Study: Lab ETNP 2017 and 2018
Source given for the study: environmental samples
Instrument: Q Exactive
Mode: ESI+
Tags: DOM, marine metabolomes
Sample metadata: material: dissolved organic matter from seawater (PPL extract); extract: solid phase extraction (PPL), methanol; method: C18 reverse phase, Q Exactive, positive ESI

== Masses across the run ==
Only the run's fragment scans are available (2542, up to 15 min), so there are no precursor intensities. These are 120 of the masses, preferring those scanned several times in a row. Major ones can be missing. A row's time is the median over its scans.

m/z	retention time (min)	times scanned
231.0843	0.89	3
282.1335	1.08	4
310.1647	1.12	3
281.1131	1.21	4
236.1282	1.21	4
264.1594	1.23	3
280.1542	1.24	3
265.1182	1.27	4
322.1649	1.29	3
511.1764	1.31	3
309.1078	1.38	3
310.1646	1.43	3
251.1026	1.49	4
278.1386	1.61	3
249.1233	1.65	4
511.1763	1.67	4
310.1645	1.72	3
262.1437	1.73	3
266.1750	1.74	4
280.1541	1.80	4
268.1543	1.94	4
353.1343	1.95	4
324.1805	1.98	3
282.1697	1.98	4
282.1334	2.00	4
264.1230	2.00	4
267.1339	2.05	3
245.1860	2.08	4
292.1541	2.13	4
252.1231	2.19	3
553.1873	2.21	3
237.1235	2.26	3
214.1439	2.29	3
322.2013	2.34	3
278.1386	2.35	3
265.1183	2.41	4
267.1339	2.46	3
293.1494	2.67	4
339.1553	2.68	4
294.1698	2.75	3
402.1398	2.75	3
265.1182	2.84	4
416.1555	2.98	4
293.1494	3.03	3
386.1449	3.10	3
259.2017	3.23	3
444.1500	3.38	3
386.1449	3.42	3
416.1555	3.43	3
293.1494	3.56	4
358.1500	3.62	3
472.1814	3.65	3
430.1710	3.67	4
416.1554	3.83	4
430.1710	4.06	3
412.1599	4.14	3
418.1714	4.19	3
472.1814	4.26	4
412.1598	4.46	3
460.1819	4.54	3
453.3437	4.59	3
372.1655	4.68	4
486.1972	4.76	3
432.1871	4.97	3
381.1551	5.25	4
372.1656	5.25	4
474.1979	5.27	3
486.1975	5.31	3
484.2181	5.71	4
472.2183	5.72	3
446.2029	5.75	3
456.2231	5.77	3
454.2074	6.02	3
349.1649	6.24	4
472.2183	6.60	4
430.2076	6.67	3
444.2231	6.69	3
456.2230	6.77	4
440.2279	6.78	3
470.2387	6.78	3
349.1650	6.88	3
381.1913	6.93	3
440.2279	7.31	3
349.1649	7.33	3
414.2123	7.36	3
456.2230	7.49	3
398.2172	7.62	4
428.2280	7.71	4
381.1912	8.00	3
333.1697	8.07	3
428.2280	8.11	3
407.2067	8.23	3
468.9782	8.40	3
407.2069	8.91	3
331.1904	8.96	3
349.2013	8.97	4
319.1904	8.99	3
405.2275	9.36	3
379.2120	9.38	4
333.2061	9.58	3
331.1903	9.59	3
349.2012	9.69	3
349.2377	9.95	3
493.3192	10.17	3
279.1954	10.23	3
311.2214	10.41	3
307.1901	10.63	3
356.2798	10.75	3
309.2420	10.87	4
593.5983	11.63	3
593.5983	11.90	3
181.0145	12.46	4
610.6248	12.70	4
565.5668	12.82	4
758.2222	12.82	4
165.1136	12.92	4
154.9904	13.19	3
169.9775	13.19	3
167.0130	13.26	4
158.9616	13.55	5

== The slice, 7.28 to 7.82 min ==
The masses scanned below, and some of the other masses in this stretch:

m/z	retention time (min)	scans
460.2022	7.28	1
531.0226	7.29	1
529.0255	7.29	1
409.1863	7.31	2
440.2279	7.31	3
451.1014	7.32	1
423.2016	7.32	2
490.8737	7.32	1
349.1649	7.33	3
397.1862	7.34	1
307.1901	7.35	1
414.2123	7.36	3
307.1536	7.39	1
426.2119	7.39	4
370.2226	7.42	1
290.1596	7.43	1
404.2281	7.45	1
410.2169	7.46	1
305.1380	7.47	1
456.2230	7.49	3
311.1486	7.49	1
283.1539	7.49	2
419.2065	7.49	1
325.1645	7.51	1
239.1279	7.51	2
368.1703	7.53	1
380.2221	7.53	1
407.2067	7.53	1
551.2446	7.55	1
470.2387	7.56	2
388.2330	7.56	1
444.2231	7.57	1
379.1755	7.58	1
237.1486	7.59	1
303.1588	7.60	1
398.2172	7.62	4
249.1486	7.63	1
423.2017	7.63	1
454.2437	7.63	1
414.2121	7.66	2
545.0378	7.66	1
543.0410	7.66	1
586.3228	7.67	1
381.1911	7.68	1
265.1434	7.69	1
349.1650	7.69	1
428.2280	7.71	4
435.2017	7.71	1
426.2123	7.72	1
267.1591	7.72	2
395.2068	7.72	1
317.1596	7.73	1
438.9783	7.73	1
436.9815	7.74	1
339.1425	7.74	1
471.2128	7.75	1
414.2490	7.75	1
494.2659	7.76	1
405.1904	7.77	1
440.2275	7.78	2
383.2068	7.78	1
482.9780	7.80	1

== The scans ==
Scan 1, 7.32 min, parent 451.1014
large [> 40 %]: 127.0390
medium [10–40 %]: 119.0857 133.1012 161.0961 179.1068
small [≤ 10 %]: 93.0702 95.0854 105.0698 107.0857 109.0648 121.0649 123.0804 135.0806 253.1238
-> Fragments with one fitting formula: 135.0806 C9H11O+, 133.1012 C10H13+, 127.0390 C6H7O3+, 123.0804 C8H11O+, 121.0649 C8H9O+, 119.0857 C9H11+, 109.0648 C7H9O+, 107.0857 C8H11+, 105.0698 C8H9+, 95.0854 C7H11+, 93.0702 C7H9+. Candidate ion formulas, none certain: C25H20FO5S+ 0.47; C24H19O9+ 0.19.

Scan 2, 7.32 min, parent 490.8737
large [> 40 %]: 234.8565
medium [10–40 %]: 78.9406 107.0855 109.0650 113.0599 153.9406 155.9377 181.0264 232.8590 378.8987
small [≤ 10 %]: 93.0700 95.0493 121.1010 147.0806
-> Fragments with one fitting formula: 121.1010 C9H13+, 113.0599 C6H9O2+, 109.0650 C7H9O+, 107.0855 C8H11+, 95.0493 C6H7O+, 93.0700 C7H9+.

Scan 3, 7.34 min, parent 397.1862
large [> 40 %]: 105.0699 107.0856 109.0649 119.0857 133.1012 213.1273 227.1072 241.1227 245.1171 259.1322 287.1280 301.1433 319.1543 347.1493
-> Tentative composition C20H29O8+. This ion alone may not settle the call. (p = 0.86).
Peak assignments:
- 105.0699 C8H9+
- 107.0856 C8H11+
- 109.0649 C7H9O+
- 119.0857 C9H11+
- 133.1012 C10H13+
- 213.1273 C15H17O+ (C5H12O7 lost)
- 245.1171 C15H17O3+ (C5H12O5 lost)
- 259.1322 C16H19O3+ (C4H10O5 lost)
- 287.1280 C17H19O4+
- 301.1433 C18H21O4+
- 319.1543 C18H23O5+ (C2H6O3 lost)
- 347.1493 C19H23O6+

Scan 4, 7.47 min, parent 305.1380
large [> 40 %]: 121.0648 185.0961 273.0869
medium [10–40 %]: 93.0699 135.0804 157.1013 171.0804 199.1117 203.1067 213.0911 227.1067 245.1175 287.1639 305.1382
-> Composition C17H21O5+; not identified further. (p = 1.00).
Peak assignments:
- 93.0699 C7H9+
- 121.0648 C8H9O+ (C9H12O4 lost)
- 135.0804 C9H11O+ (C8H10O4 lost)
- 157.1013 C12H13+ (C5H8O5 lost)
- 171.0804 C12H11O+ (C5H10O4 lost)
- 185.0961 C13H13O+ (C4H8O4 lost)
- 199.1117 C14H15O+ (C3H6O4 lost)
- 203.1067 C13H15O2+ (C4H6O3 lost)
- 213.0911 C14H13O2+ (C3H8O3 lost)
- 227.1067 C15H15O2+ (C2H6O3 lost)
- 245.1175 C15H17O3+ (C2H4O2 lost)
- 305.1382 precursor

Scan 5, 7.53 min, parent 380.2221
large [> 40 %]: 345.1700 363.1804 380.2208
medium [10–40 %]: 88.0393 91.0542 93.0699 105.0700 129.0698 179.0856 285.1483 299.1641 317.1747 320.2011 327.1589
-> Mass differences fit C2H4O2 to 320.2011. Fragments with one fitting formula: 129.0698 C10H9+, 105.0700 C8H9+, 93.0699 C7H9+, 91.0542 C7H7+, 88.0393 C3H6NO2+.

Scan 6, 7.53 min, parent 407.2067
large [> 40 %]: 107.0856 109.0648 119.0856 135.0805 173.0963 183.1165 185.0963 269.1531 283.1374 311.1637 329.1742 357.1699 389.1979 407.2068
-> Ion C22H31O7+, likely [M+H]+ of C22H30O7; structure open. (p = 0.83).
Peak assignments:
- 107.0856 C8H11+
- 109.0648 C7H9O+
- 119.0856 C9H11+
- 135.0805 C9H11O+
- 173.0963 C12H13O+
- 183.1165 C14H15+
- 185.0963 C13H13O+
- 269.1531 C18H21O2+ (C4H10O5 lost)
- 311.1637 C20H23O3+
- 329.1742 C20H25O4+ (C2H6O3 lost)
- 357.1699 C21H25O5+
- 407.2068 precursor

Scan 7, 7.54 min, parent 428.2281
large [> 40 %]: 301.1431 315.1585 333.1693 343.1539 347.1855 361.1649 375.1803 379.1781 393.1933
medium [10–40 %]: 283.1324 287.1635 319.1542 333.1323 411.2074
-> Ion C21H34NO8+, likely [M+NH4]+ of C21H30O8; structure open. (p = 0.92).
Peak assignments:
- 283.1324 C18H19O3+
- 287.1635 C18H23O3+
- 301.1431 C18H21O4+
- 315.1585 C19H23O4+
- 319.1542 C18H23O5+
- 333.1323 C18H21O6+
- 333.1693 C19H25O5+
- 343.1539 C20H23O5+
- 347.1855 C20H27O5+
- 361.1649 C20H25O6+
- 375.1803 C21H27O6+ (2 H2O + NH3 lost)

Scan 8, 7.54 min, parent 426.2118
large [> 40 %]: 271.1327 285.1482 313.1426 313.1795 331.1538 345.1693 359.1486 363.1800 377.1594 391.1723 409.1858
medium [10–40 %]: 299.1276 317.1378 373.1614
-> Composition C21H32NO8+; not identified further. (p = 1.00).
Peak assignments:
- 285.1482 C18H21O3+
- 299.1276 C18H19O4+
- 313.1426 C19H21O4+
- 313.1795 C20H25O3+
- 317.1378 C18H21O5+
- 331.1538 C19H23O5+
- 345.1693 C20H25O5+
- 359.1486 C20H23O6+
- 363.1800 C20H27O6+ (CH5NO2 lost)
- 377.1594 C20H25O7+
- 409.1858 C21H29O8+ (NH3 lost)

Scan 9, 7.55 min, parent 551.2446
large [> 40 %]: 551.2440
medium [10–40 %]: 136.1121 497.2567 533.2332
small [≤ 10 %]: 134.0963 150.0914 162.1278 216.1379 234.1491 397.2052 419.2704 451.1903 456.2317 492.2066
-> Mass differences fit H2O to 533.2332. Fragments with one fitting formula: 162.1278 C11H16N+, 150.0914 C9H12NO+, 136.1121 C9H14N+, 134.0963 C9H12N+.

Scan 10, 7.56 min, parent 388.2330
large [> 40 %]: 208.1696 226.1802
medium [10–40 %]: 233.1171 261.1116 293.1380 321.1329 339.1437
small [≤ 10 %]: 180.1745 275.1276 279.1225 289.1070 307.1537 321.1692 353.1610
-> Tentative composition C19H34NO7+. (p = 0.77).
Peak assignments:
- 180.1745 C12H22N+
- 208.1696 C13H22NO+ (C6H12O6 lost)
- 226.1802 C13H24NO2+ (C6H10O5 lost)
- 275.1276 C16H19O4+
- 293.1380 C16H21O5+
- 307.1537 C17H23O5+
- 321.1692 C18H25O5+

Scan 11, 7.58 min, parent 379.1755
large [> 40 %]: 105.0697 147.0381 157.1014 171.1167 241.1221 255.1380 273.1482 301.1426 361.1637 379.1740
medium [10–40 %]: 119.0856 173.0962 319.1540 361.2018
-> Ion C20H27O7+, likely [M+H]+ of C20H26O7; structure open. (p = 0.89).
Peak assignments:
- 105.0697 C8H9+
- 119.0856 C9H11+
- 157.1014 C12H13+
- 171.1167 C13H15+
- 173.0962 C12H13O+
- 241.1221 C16H17O2+ (C4H10O5 lost)
- 255.1380 C17H19O2+ (C3H8O5 lost)
- 273.1482 C17H21O3+ (C3H6O4 lost)
- 301.1426 C18H21O4+ (C2H6O3 lost)
- 319.1540 C18H23O5+ (C2H4O2 lost)
- 361.1637 C20H25O6+ (H2O lost)
- 379.1740 precursor

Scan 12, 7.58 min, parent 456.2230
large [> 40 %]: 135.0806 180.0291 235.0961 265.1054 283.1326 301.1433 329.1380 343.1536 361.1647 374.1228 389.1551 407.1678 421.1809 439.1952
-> Composition C22H34NO9+; not identified further. (p = 0.99).
Peak assignments:
- 135.0806 C9H11O+
- 180.0291 C8H6NO4+
- 235.0961 C13H15O4+
- 329.1380 C19H21O5+
- 343.1536 C20H23O5+
- 361.1647 C20H25O6+
- 439.1952 C22H31O9+ (NH3 lost)

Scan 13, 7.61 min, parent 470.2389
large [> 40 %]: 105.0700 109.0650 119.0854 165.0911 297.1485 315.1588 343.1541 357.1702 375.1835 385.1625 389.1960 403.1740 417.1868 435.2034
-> Ion C23H36NO9+, likely [M+NH4]+ of C23H32O9; structure open. (p = 0.95).
Peak assignments:
- 105.0700 C8H9+
- 109.0650 C7H9O+
- 119.0854 C9H11+
- 165.0911 C10H13O2+
- 343.1541 C20H23O5+
- 357.1702 C21H25O5+
- 389.1960 C22H29O6+
- 403.1740 C22H27O7+

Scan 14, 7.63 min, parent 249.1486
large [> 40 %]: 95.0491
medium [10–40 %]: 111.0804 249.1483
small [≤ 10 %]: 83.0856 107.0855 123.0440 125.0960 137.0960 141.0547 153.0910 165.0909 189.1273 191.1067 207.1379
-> Composition C15H21O3+; not identified further. (p = 1.00).
Peak assignments:
- 83.0856 C6H11+ (C9H10O3 lost)
- 95.0491 C6H7O+ (C9H14O2 lost)
- 107.0855 C8H11+ (C7H10O3 lost)
- 111.0804 C7H11O+ (C8H10O2 lost)
- 153.0910 C9H13O2+ (C6H8O lost)
- 189.1273 C13H17O+ (C2H4O2 lost)
- 191.1067 C12H15O2+ (C3H6O lost)
- 207.1379 C13H19O2+ (C2H2O lost)
- 249.1483 precursor

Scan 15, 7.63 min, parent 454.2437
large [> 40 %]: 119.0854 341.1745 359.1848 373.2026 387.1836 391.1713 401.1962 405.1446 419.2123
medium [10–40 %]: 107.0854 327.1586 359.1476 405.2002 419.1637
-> Ion C23H36NO8+, likely [M+NH4]+ of C23H32O8; structure open. (p = 0.96).
Peak assignments:
- 107.0854 C8H11+
- 119.0854 C9H11+
- 327.1586 C20H23O4+
- 341.1745 C21H25O4+
- 359.1848 C21H27O5+
- 401.1962 C23H29O6+ (2 H2O + NH3 lost)

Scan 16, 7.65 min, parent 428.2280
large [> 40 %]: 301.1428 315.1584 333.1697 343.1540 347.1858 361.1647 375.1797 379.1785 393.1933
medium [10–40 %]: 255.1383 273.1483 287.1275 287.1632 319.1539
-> Ion C21H34NO8+, likely [M+NH4]+ of C21H30O8; structure open. (p = 0.94).
Peak assignments:
- 287.1632 C18H23O3+
- 301.1428 C18H21O4+
- 315.1584 C19H23O4+
- 319.1539 C18H23O5+
- 333.1697 C19H25O5+
- 343.1540 C20H23O5+
- 347.1858 C20H27O5+
- 361.1647 C20H25O6+
- 375.1797 C21H27O6+ (2 H2O + NH3 lost)

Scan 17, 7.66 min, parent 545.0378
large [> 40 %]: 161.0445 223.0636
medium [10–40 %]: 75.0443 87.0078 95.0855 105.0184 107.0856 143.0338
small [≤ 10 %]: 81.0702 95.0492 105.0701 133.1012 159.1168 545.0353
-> Candidate ion formulas, none certain: C24H17O13S+ 0.83. If C24H17O13S+: assigned ions: 143.0338 C6H7O4+, 105.0701 C8H9+, 105.0184 C3H5O4+, 95.0492 C6H7O+, 87.0078 C3H3O3+.

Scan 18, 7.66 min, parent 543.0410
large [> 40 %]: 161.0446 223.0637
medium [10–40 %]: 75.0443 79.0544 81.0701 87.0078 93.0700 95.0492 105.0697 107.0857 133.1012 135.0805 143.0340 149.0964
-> Fragments with one fitting formula: 161.0446 C6H9O5+, 149.0964 C10H13O+, 143.0340 C6H7O4+, 135.0805 C9H11O+, 133.1012 C10H13+, 107.0857 C8H11+, 105.0697 C8H9+, 95.0492 C6H7O+, 93.0700 C7H9+, 87.0078 C3H3O3+, 81.0701 C6H9+, 79.0544 C6H7+, 75.0443 C3H7O2+.

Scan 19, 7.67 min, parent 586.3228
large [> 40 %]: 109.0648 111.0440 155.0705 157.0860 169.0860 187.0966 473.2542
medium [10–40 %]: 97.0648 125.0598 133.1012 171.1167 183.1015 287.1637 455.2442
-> Ion C29H48NO11+, likely [M+NH4]+ of C29H44O11; structure open. (p = 0.96).
Peak assignments:
- 97.0648 C6H9O+
- 109.0648 C7H9O+
- 111.0440 C6H7O2+
- 125.0598 C7H9O2+
- 133.1012 C10H13+
- 155.0705 C8H11O3+
- 157.0860 C8H13O3+
- 169.0860 C9H13O3+
- 171.1167 C13H15+
- 183.1015 C10H15O3+
- 187.0966 C9H15O4+
- 287.1637 C18H23O3+
- 455.2442 C27H35O6+
- 473.2542 C27H37O7+

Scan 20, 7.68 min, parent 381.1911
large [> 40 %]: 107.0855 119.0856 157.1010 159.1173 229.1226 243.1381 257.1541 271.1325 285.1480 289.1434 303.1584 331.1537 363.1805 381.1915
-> Composition C20H29O7+; not identified further. (p = 1.00).
Peak assignments:
- 107.0855 C8H11+
- 119.0856 C9H11+
- 157.1010 C12H13+
- 159.1173 C12H15+
- 229.1226 C15H17O2+ (C5H12O5 lost)
- 243.1381 C16H19O2+ (C4H10O5 lost)
- 257.1541 C17H21O2+ (C3H8O5 lost)
- 271.1325 C17H19O3+
- 285.1480 C18H21O3+
- 289.1434 C17H21O4+ (C3H8O3 lost)
- 303.1584 C18H23O4+ (C2H6O3 lost)
- 331.1537 C19H23O5+
- 363.1805 C20H27O6+ (H2O lost)
- 381.1915 precursor

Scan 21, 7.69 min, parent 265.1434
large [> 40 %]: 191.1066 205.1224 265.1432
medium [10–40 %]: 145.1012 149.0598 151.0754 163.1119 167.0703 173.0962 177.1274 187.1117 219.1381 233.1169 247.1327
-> Composition C15H21O4+; not identified further. (p = 1.00).
Peak assignments:
- 145.1012 C11H13+ (C4H8O4 lost)
- 149.0598 C9H9O2+ (C6H12O2 lost)
- 151.0754 C9H11O2+ (C6H10O2 lost)
- 163.1119 C11H15O+ (C4H6O3 lost)
- 167.0703 C9H11O3+ (C6H10O lost)
- 173.0962 C12H13O+ (C3H8O3 lost)
- 177.1274 C12H17O+ (C3H4O3 lost)
- 187.1117 C13H15O+ (C2H6O3 lost)
- 191.1066 C12H15O2+ (C3H6O2 lost)
- 205.1224 C13H17O2+ (C2H4O2 lost)
- 219.1381 C14H19O2+ (CH2O2 lost)
- 233.1169 C14H17O3+ (CH4O lost)
- 247.1327 C15H19O3+ (H2O lost)
- 265.1432 precursor

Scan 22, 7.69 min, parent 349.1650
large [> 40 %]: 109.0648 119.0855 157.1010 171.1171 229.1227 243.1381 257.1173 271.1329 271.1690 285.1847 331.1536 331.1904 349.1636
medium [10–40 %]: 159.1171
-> Composition C19H25O6+; not identified further. (p = 1.00).
Peak assignments:
- 109.0648 C7H9O+
- 119.0855 C9H11+
- 157.1010 C12H13+ (C7H12O6 lost)
- 159.1171 C12H15+ (C7H10O6 lost)
- 171.1171 C13H15+ (C6H10O6 lost)
- 229.1227 C15H17O2+ (C4H8O4 lost)
- 243.1381 C16H19O2+ (C3H6O4 lost)
- 257.1173 C16H17O3+ (C3H8O3 lost)
- 271.1329 C17H19O3+ (C2H6O3 lost)
- 271.1690 C18H23O2+ (CH2O4 lost)
- 331.1536 C19H23O5+ (H2O lost)
- 349.1636 precursor

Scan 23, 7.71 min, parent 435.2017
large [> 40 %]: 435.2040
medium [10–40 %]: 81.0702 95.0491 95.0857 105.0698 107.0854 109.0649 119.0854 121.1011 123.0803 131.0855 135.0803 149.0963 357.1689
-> Tentative composition C23H31O8+. (p = 0.80).
Peak assignments:
- 81.0702 C6H9+
- 95.0491 C6H7O+
- 95.0857 C7H11+
- 105.0698 C8H9+
- 107.0854 C8H11+
- 109.0649 C7H9O+
- 119.0854 C9H11+
- 121.1011 C9H13+
- 123.0803 C8H11O+
- 131.0855 C10H11+
- 135.0803 C9H11O+
- 149.0963 C10H13O+
- 357.1689 C21H25O5+ (C2H6O3 lost)
- 435.2040 precursor

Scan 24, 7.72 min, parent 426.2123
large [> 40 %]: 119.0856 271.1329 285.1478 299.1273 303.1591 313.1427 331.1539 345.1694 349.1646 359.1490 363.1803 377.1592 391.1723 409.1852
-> Ion C21H32NO8+, likely [M+NH4]+ of C21H28O8; structure open. (p = 0.89).
Peak assignments:
- 119.0856 C9H11+
- 285.1478 C18H21O3+
- 299.1273 C18H19O4+
- 303.1591 C18H23O4+ (C3H9NO4 lost)
- 313.1427 C19H21O4+
- 331.1539 C19H23O5+
- 345.1694 C20H25O5+
- 349.1646 C19H25O6+ (C2H7NO2 lost)
- 359.1490 C20H23O6+
- 363.1803 C20H27O6+ (CH5NO2 lost)
- 377.1592 C20H25O7+
- 409.1852 C21H29O8+ (NH3 lost)

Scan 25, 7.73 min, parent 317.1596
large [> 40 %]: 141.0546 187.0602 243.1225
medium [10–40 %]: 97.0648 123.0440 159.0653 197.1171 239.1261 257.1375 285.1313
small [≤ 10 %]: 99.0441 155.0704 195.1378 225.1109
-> Ion C15H25O7+, likely [M+H]+ of C15H24O7; structure open. (p = 0.90).
Peak assignments:
- 97.0648 C6H9O+
- 99.0441 C5H7O2+
- 123.0440 C7H7O2+ (C8H18O5 lost)
- 141.0546 C7H9O3+ (C8H16O4 lost)
- 155.0704 C8H11O3+ (C7H14O4 lost)
- 159.0653 C7H11O4+ (C8H14O3 lost)
- 187.0602 C8H11O5+ (C7H14O2 lost)
- 195.1378 C12H19O2+ (C3H6O5 lost)
- 197.1171 C11H17O3+ (C4H8O4 lost)
- 243.1225 C12H19O5+ (C3H6O2 lost)
- 257.1375 C13H21O5+ (C2H4O2 lost)

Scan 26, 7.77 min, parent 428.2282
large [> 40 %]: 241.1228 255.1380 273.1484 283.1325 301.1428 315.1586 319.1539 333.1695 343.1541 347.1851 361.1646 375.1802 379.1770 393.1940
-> Ion C21H34NO8+, likely [M+NH4]+ of C21H30O8; structure open. (p = 0.95).
Peak assignments:
- 283.1325 C18H19O3+
- 301.1428 C18H21O4+
- 315.1586 C19H23O4+
- 319.1539 C18H23O5+
- 333.1695 C19H25O5+
- 343.1541 C20H23O5+
- 347.1851 C20H27O5+
- 361.1646 C20H25O6+
- 375.1802 C21H27O6+ (2 H2O + NH3 lost)

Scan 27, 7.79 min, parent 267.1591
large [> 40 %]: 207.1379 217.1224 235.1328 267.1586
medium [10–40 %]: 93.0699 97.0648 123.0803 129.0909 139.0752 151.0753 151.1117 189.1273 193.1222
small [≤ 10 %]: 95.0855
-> Level 3: related to the [M+H]+ ion of Methyl jasmonate, CCC=CCC1C(=O)CCC1CC(=O)OC, with +C2H2O (+42.0106 Da). 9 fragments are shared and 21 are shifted. Ion C15H23O4+, neutral C15H22O4. Treat the relationship as a lead only.
Peak assignments:
- 93.0699 C7H9+ (C8H14O4 lost)
- 95.0855 C7H11+ (C8H12O4 lost)
- 97.0648 C6H9O+ (C9H14O3 lost)
- 123.0803 C8H11O+ (C7H12O3 lost)
- 139.0752 C8H11O2+ (C7H12O2 lost)
- 151.0753 C9H11O2+ (C6H12O2 lost)
- 151.1117 C10H15O+ (C5H8O3 lost)
- 189.1273 C13H17O+ (C2H6O3 lost)
- 193.1222 C12H17O2+ (C3H6O2 lost)
- 207.1379 C13H19O2+ (C2H4O2 lost)
- 217.1224 C14H17O2+
- 235.1328 C14H19O3+ (CH4O lost)
- 267.1586 precursor

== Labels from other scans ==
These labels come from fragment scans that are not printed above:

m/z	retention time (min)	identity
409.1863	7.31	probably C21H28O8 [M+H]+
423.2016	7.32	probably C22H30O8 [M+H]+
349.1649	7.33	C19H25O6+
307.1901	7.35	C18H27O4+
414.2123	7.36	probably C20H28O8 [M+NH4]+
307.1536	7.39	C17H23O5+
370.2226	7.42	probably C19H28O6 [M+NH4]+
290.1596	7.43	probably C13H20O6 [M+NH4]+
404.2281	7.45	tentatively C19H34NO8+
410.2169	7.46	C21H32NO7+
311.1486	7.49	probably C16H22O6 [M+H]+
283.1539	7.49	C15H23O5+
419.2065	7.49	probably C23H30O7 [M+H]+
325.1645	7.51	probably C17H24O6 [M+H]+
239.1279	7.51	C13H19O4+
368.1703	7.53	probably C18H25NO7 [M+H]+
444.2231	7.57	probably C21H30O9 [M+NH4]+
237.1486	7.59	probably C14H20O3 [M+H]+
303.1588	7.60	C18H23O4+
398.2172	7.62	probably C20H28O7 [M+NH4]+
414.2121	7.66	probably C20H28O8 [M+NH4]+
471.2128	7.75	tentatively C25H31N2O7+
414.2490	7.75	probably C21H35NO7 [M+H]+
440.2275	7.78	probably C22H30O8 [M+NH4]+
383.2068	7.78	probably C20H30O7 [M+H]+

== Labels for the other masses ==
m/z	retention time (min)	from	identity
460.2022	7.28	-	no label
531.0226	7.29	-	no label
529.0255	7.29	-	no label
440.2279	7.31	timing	probably [M+NH4]+ of the molecule that gives 423.2016 (C22H30O8)
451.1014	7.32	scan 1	no label
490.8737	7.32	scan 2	no label
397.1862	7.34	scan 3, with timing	probably [M+H]+ of the molecule that gives 414.2123 (C20H28O8)
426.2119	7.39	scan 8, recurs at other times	C21H32NO8+ (perhaps background, or a peak's tail)
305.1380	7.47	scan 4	C17H21O5+
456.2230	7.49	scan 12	C22H34NO9+
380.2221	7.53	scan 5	no label
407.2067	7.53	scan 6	probably C22H30O7 [M+H]+
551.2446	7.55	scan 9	no label
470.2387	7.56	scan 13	probably C23H32O9 [M+NH4]+
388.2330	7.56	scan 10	tentatively C19H34NO7+
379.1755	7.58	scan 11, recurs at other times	probably C20H26O7 [M+H]+ (perhaps background, or a peak's tail)
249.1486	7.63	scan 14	C15H21O3+
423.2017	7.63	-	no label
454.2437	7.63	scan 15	probably C23H32O8 [M+NH4]+
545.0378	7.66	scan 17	no label
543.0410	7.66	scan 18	no label
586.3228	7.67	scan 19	probably C29H44O11 [M+NH4]+
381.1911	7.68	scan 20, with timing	probably [M+H]+ of the molecule that gives 398.2172 (C20H28O7)
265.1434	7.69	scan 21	C15H21O4+
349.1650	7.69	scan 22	C19H25O6+
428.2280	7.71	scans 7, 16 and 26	probably C21H30O8 [M+NH4]+
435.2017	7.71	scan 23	tentatively C23H31O8+
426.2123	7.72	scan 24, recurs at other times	probably C21H28O8 [M+NH4]+ (perhaps background, or a peak's tail)
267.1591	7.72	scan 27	probably C15H22O4 [M+H]+
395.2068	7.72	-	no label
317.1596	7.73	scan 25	probably C15H24O7 [M+H]+
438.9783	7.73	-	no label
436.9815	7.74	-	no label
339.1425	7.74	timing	probably [M+Na]+ of the molecule that gives 317.1596 (C15H24O7)
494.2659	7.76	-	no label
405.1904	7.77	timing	probably [M+H-H2O]+ of the molecule that gives 440.2275 (C22H30O8)
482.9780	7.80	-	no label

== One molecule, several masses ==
- At 7.32 min, 2 masses probably come from one molecule, C22H30O8: 423.2016 [M+H]+ and 440.2279 [M+NH4]+.
- At 7.36 min, 2 masses probably come from one molecule, C20H28O8: 414.2123 [M+NH4]+ and 397.1862 [M+H]+.
- At 7.62 min, 2 masses probably come from one molecule, C20H28O7: 398.2172 [M+NH4]+ and 381.1911 [M+H]+.
- At 7.73 min, 2 masses probably come from one molecule, C15H24O7: 317.1596 [M+H]+ and 339.1425 [M+Na]+.
- At 7.78 min, 2 masses probably come from one molecule, C22H30O8: 440.2275 [M+NH4]+ and 405.1904 [M+H-H2O]+.